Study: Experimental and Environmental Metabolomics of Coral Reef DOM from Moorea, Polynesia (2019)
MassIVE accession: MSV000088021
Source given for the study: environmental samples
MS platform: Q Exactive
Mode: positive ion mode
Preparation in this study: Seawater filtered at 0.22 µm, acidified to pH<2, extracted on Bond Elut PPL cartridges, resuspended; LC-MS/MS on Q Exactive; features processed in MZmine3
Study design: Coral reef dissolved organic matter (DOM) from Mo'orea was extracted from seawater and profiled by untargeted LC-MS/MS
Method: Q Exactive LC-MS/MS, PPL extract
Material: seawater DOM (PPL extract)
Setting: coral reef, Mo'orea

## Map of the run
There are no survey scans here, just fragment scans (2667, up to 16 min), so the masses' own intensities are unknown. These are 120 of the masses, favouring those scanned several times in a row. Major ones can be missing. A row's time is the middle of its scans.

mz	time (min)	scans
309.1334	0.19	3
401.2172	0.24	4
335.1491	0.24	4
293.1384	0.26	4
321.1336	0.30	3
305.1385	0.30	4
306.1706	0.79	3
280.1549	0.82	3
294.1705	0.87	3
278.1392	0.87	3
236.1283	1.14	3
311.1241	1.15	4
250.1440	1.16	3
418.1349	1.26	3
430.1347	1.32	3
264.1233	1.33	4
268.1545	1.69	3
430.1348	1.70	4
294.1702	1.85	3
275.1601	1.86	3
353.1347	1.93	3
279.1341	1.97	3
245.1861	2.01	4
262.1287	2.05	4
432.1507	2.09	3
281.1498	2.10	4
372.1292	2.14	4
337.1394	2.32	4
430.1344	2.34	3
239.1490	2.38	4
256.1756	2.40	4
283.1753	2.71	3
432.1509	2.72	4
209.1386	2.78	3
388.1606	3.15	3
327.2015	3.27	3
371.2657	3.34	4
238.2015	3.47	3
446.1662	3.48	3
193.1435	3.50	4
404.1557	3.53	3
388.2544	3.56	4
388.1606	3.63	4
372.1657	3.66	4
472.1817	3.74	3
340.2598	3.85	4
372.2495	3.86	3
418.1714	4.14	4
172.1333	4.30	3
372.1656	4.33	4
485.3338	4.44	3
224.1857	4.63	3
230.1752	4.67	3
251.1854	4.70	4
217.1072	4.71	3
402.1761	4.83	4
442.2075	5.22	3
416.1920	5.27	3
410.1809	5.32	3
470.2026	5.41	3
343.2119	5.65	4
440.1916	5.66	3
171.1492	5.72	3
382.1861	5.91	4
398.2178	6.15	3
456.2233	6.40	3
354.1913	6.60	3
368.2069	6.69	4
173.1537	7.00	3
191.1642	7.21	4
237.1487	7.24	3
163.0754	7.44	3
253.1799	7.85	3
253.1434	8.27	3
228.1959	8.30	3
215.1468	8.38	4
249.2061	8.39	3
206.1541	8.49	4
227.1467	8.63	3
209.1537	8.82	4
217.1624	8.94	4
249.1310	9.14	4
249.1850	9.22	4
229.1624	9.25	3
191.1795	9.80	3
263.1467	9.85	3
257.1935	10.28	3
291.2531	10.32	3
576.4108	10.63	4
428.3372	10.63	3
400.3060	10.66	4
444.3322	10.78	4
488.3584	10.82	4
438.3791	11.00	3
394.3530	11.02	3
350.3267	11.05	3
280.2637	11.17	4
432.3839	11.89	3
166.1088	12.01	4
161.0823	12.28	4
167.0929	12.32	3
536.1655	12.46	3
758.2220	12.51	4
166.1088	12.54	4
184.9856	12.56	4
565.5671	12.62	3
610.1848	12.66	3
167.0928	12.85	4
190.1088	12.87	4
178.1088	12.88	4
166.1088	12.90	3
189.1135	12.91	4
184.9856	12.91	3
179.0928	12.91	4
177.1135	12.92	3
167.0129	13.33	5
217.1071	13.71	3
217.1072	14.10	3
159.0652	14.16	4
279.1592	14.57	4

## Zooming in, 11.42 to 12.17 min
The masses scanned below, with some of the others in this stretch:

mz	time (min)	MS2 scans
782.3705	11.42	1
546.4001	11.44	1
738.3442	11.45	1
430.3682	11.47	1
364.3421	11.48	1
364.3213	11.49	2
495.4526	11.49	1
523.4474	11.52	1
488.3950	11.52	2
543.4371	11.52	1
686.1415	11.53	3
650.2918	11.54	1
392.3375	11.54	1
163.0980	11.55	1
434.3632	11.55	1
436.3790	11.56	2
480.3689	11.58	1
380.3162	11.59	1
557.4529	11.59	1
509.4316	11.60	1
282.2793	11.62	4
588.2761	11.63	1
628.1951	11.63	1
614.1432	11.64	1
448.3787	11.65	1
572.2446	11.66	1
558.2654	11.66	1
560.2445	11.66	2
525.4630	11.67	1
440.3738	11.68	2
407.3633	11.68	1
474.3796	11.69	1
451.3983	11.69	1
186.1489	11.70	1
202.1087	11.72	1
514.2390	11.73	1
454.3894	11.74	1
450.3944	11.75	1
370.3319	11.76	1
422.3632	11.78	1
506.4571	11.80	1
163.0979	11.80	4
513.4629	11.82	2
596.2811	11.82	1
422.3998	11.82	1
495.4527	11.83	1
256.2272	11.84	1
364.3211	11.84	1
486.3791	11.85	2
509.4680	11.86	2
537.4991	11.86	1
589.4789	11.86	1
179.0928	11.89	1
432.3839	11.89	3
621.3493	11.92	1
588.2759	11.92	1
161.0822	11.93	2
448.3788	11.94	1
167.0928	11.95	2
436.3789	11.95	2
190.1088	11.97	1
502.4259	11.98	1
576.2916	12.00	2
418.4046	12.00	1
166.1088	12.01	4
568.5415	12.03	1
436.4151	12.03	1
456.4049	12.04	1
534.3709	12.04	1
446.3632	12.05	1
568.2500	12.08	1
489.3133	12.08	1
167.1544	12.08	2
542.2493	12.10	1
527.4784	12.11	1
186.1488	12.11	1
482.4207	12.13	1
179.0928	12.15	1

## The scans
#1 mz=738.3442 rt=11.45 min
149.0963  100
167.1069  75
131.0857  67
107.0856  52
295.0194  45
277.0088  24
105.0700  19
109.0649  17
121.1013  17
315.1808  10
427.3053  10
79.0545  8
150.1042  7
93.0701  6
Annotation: Small ions: 167.1069 C10H15O2+, 149.0963 C10H13O+, 131.0857 C10H11+, 107.0856 C8H11+, 105.0700 C8H9+. Tentative formulas, best first: C31H58NNaO15P+ 0.09. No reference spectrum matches.

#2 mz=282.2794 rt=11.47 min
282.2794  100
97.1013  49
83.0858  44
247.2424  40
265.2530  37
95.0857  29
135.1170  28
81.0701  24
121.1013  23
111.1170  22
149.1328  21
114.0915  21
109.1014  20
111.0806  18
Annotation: Peaks explained: 97.1013 C7H13+, 83.0858 C6H11+. FA 18:1 amide, C18H35NO, [M+H]+ (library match).

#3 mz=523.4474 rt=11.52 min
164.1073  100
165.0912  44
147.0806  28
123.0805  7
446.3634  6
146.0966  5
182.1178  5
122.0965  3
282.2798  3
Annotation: Best ion formula, uncertain: C31H59N2O4+. A better scan would help confirm this.

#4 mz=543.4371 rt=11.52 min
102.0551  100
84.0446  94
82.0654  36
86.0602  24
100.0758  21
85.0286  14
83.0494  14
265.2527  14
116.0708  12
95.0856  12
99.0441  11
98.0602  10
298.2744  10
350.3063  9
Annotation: Assigned ions: 102.0551 C4H8NO2+, 86.0602 C4H8NO+, 84.0446 C4H6NO+, 82.0654 C5H8N+. Best ion formula, uncertain: C30H59N2O6+.

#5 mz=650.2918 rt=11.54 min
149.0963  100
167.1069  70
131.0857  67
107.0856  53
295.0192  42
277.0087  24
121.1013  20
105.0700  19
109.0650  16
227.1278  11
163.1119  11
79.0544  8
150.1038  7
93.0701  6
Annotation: Small ions: 167.1069 C10H15O2+, 149.0963 C10H13O+, 131.0857 C10H11+, 121.1013 C9H13+, 107.0856 C8H11+. Formula: undetermined. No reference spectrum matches.

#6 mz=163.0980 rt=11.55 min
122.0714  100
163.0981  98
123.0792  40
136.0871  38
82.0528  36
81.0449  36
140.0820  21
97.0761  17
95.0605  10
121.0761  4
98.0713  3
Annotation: Fragments: 136.0871 C7H10N3+, 122.0714 C6H8N3+. Composition C8H11N4+; not identified further.

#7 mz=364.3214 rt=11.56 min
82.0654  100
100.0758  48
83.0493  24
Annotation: Assigned product ions: 100.0758 C5H10NO+, 82.0654 C5H8N+. Composition C23H42NO2+; not identified further.

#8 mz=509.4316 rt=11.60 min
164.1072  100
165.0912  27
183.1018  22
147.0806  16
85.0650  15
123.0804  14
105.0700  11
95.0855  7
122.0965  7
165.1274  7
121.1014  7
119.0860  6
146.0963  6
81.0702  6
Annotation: Best ion formula, uncertain: C30H57N2O4+. Another ion of the same compound would help confirm this.

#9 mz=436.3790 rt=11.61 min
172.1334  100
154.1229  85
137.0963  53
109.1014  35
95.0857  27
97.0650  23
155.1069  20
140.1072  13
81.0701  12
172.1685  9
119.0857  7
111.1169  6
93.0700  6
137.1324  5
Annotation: Peaks explained: 172.1334 C9H18NO2+, 154.1229 C9H16NO+, 137.0963 C9H13O+, 109.1014 C8H13+, 97.0650 C6H9O+, 95.0857 C7H11+. Ion C27H50NO3+, likely [M+H]+ of C27H49NO3; structure open.

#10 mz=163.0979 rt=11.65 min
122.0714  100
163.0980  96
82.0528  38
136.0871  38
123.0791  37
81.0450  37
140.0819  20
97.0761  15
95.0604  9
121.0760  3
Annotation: Fragments: 136.0871 C7H10N3+, 122.0714 C6H8N3+, 97.0761 C5H9N2+, 81.0450 C4H5N2+. Composition C8H11N4+; not identified further.

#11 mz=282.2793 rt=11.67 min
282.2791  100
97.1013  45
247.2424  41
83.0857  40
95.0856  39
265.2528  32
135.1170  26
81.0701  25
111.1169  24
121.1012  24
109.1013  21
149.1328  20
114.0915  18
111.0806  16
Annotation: Peaks explained: 247.2424 C18H31+, 97.1013 C7H13+, 83.0857 C6H11+. Composition C18H36NO+; not identified further.

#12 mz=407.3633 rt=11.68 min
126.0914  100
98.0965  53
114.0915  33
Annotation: Assigned ions: 126.0914 C7H12NO+, 114.0915 C6H12NO+, 98.0965 C6H12N+. Composition C25H47N2O2+; not identified further.

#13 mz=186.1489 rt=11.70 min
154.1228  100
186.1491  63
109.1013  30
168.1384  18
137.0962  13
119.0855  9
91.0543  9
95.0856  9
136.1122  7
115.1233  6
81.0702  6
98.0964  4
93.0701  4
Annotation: Composition C10H20NO2+; not identified further.

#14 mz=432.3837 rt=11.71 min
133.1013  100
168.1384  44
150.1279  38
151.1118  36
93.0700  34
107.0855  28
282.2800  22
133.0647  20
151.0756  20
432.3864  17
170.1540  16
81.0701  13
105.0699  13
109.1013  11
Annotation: Assigned ions: 168.1384 C10H18NO+, 133.1013 C10H13+. Composition C28H50NO2+; not identified further.

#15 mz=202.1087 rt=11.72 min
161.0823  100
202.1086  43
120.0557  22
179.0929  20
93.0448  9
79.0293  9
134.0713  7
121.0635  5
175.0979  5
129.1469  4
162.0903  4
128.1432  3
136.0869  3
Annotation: Fragment formulas: 161.0823 C8H9N4+, 120.0557 C6H6N3+, 93.0448 C5H5N2+. Composition C10H12N5+; not identified further.

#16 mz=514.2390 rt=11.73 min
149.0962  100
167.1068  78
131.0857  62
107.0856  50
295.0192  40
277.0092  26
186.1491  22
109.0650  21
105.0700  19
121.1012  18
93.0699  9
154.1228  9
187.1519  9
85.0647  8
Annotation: Small ions: 167.1068 C10H15O2+, 149.0962 C10H13O+, 131.0857 C10H11+, 109.0650 C7H9O+, 107.0856 C8H11+. Tentative formulas, best first: C25H41NO6PS+ 0.19. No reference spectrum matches.

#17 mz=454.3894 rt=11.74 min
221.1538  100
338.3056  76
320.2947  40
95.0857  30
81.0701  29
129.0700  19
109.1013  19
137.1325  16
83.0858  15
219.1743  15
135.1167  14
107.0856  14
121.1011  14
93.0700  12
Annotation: Fragments: 338.3056 C21H40NO2+, 320.2947 C21H38NO+, 221.1538 C14H21O2+, 129.0700 C10H9+, 95.0857 C7H11+, 81.0701 C6H9+. Best ion formula, uncertain: C27H52NO4+.

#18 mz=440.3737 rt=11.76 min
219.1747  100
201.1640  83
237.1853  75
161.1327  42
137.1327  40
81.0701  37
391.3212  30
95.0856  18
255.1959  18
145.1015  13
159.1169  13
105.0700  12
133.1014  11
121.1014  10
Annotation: Assigned ions: 237.1853 C15H25O2+, 219.1747 C15H23O+, 201.1640 C15H21+. Composition C26H50NO4+; not identified further.

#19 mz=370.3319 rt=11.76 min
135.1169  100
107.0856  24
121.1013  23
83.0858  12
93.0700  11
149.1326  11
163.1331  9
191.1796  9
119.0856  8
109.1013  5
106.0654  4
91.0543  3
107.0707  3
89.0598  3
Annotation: Fragments: 135.1169 C10H15+, 107.0856 C8H11+. Best ion formula, uncertain: C22H44NO3+.

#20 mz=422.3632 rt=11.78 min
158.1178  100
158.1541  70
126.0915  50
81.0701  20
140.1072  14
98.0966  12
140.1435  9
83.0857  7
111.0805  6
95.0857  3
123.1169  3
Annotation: Assigned ions: 158.1541 C9H20NO+, 158.1178 C8H16NO2+, 126.0915 C7H12NO+. Ion C26H48NO3+, likely [M+H]+ of C26H47NO3; structure open.

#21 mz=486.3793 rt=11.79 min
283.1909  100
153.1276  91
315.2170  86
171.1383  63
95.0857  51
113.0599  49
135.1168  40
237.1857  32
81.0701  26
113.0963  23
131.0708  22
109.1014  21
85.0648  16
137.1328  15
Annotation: Fragment formulas: 283.1909 C16H27O4+, 153.1276 C10H17O+. Composition C27H52NO6+; not identified further.

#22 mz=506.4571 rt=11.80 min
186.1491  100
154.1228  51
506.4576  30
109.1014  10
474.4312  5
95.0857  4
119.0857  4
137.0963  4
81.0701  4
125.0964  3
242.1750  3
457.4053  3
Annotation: Fragments: 186.1491 C10H20NO2+, 154.1228 C9H16NO+. Composition C32H60NO3+; not identified further.

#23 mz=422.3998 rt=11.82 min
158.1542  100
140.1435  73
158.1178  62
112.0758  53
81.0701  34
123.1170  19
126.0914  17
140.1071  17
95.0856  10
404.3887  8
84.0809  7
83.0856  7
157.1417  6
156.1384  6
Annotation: Fragments: 158.1542 C9H20NO+, 158.1178 C8H16NO2+, 140.1435 C9H18N+. Composition C27H52NO2+; not identified further.

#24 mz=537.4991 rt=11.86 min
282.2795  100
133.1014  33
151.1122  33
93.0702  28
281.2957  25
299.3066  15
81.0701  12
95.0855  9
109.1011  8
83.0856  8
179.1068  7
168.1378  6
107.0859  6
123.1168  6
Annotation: Assigned product ions: 299.3066 C18H39N2O+, 282.2795 C18H36NO+, 281.2957 C18H37N2+, 151.1122 C10H15O+, 133.1014 C10H13+, 93.0702 C7H9+. Best ion formula, uncertain: C33H65N2O3+.

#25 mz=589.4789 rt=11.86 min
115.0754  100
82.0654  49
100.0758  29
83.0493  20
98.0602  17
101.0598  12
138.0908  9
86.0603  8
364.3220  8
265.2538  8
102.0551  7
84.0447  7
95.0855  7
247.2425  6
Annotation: Small ions: 115.0754 C6H11O2+, 100.0758 C5H10NO+, 98.0602 C5H8NO+, 83.0493 C5H7O+, 82.0654 C5H8N+. Tentative formulas, best first: C32H65N2O7+ 0.34. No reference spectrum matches.

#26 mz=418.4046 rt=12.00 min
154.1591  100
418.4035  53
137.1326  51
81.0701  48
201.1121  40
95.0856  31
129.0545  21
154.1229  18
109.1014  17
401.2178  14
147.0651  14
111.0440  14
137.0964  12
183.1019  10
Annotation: Assigned product ions: 154.1591 C10H20N+, 137.1326 C10H17+, 95.0856 C7H11+, 81.0701 C6H9+. Ion C28H52NO+, likely [M+H]+ of C28H51NO; structure open.
Structure candidates for C28H51NO [M+H]+, most likely first:
16% N-[(2E)-3,7-dimethylocta-2,6-dienyl]octadec-9-enamide, CCCCCCCCC=CCCCCCCCC(=O)NCC=C(C)CCC=C(C)C
84% not listed

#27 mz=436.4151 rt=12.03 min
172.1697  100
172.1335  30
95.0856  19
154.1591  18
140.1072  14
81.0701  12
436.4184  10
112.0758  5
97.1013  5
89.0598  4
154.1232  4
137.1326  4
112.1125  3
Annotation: Fragment formulas: 172.1697 C10H22NO+, 172.1335 C9H18NO2+, 95.0856 C7H11+. Composition C28H54NO2+; not identified further.

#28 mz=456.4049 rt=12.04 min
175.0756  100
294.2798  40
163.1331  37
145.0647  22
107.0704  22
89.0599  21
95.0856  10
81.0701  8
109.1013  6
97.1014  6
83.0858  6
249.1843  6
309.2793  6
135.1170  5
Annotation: Best ion formula, uncertain: C27H54NO4+. A better scan would help confirm this.

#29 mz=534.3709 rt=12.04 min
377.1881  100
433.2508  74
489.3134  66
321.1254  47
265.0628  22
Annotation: Mass differences fit C2H7N to 489.3134. Tentative formulas, best first: C31H53NO4P+ 0.45. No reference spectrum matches.

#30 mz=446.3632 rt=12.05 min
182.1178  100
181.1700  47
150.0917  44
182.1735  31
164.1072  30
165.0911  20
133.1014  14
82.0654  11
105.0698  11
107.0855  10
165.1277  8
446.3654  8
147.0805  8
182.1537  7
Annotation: Best ion formula, uncertain: C28H48NO3+.

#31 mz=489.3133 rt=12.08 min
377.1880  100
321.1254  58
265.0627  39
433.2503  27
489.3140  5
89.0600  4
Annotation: Fragments: 433.2503 C25H38O4P+, 377.1880 C21H30O4P+, 321.1254 C17H22O4P+, 265.0627 C13H14O4P+. Ion C29H46O4P+, likely [M+H]+ of C29H45O4P; structure open. Likely class: Organic phosphoric acids and derivatives.

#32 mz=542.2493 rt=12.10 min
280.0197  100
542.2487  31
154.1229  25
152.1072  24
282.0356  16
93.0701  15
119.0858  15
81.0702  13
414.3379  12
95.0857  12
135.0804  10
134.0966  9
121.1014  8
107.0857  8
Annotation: Small ions: 154.1229 C9H16NO+, 152.1072 C9H14NO+, 119.0858 C9H11+, 93.0701 C7H9+, 81.0702 C6H9+. Tentative formulas, best first: C28H36N3O8+ 0.08. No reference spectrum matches.

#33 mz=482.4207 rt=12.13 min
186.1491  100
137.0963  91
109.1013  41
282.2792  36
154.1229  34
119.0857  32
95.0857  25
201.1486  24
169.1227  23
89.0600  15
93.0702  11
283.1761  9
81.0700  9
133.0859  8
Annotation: Assigned product ions: 186.1491 C10H20NO2+, 137.0963 C9H13O+, 109.1013 C8H13+. Best ion formula, uncertain: C29H56NO4+.

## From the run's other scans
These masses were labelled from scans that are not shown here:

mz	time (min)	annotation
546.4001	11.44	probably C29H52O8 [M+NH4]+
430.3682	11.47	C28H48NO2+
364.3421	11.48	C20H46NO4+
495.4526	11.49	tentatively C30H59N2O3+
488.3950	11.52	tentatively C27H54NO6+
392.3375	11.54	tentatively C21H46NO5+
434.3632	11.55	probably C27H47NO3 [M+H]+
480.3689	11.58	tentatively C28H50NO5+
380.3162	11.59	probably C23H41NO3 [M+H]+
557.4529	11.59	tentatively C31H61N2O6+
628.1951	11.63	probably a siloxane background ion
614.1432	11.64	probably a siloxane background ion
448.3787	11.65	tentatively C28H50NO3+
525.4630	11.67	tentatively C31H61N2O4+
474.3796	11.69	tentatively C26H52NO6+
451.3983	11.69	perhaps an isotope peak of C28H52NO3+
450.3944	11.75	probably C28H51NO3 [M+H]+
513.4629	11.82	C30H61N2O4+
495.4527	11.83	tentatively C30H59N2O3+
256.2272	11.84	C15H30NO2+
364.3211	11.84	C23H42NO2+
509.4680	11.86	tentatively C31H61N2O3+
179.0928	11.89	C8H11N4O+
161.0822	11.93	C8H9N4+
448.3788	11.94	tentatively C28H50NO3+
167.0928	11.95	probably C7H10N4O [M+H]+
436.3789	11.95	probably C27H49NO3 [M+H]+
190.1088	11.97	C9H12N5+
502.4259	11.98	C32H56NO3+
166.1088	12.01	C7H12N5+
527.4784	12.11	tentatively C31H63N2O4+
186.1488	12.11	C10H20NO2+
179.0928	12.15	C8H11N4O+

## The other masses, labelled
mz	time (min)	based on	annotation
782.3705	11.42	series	likely a PEG-type polymer or detergent, one of a series with steps of C2H4O
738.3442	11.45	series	likely a PEG-type polymer or detergent, one of a series with steps of C2H4O
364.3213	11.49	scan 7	C23H42NO2+
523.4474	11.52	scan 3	tentatively C31H59N2O4+
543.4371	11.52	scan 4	tentatively C30H59N2O6+
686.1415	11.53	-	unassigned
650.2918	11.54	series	likely a PEG-type polymer or detergent, one of a series with steps of C2H4O
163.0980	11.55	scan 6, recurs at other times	C8H11N4+ (perhaps background, or a peak's tail)
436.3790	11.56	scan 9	probably C27H49NO3 [M+H]+
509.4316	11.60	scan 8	tentatively C30H57N2O4+
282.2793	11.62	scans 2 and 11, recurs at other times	putatively FA 18:1 amide, C18H35NO [M+H]+, usually a lab contaminant (perhaps background, or a peak's tail)
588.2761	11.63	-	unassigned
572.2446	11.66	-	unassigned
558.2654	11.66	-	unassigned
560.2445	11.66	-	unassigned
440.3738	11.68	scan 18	C26H50NO4+
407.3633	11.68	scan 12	C25H47N2O2+
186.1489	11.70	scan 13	C10H20NO2+
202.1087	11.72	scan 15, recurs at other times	C10H12N5+ (perhaps background, or a peak's tail)
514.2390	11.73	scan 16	unassigned
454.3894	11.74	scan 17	tentatively C27H52NO4+
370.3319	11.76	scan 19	tentatively C22H44NO3+
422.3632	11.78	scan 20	probably C26H47NO3 [M+H]+
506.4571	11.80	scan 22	C32H60NO3+
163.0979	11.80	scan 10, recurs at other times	C8H11N4+ (perhaps background, or a peak's tail)
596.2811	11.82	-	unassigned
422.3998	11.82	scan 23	C27H52NO2+
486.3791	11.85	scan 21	C27H52NO6+
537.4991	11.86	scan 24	tentatively C33H65N2O3+
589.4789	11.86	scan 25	unassigned
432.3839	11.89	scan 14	C28H50NO2+
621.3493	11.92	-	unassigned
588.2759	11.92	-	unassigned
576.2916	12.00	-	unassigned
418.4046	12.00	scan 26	probably C28H51NO [M+H]+
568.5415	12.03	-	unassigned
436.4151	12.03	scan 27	C28H54NO2+
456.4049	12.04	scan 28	tentatively C27H54NO4+
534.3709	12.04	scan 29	unassigned
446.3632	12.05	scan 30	tentatively C28H48NO3+
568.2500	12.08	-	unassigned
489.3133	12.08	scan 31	probably C29H45O4P [M+H]+
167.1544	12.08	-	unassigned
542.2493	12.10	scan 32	unassigned
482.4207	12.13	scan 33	tentatively C29H56NO4+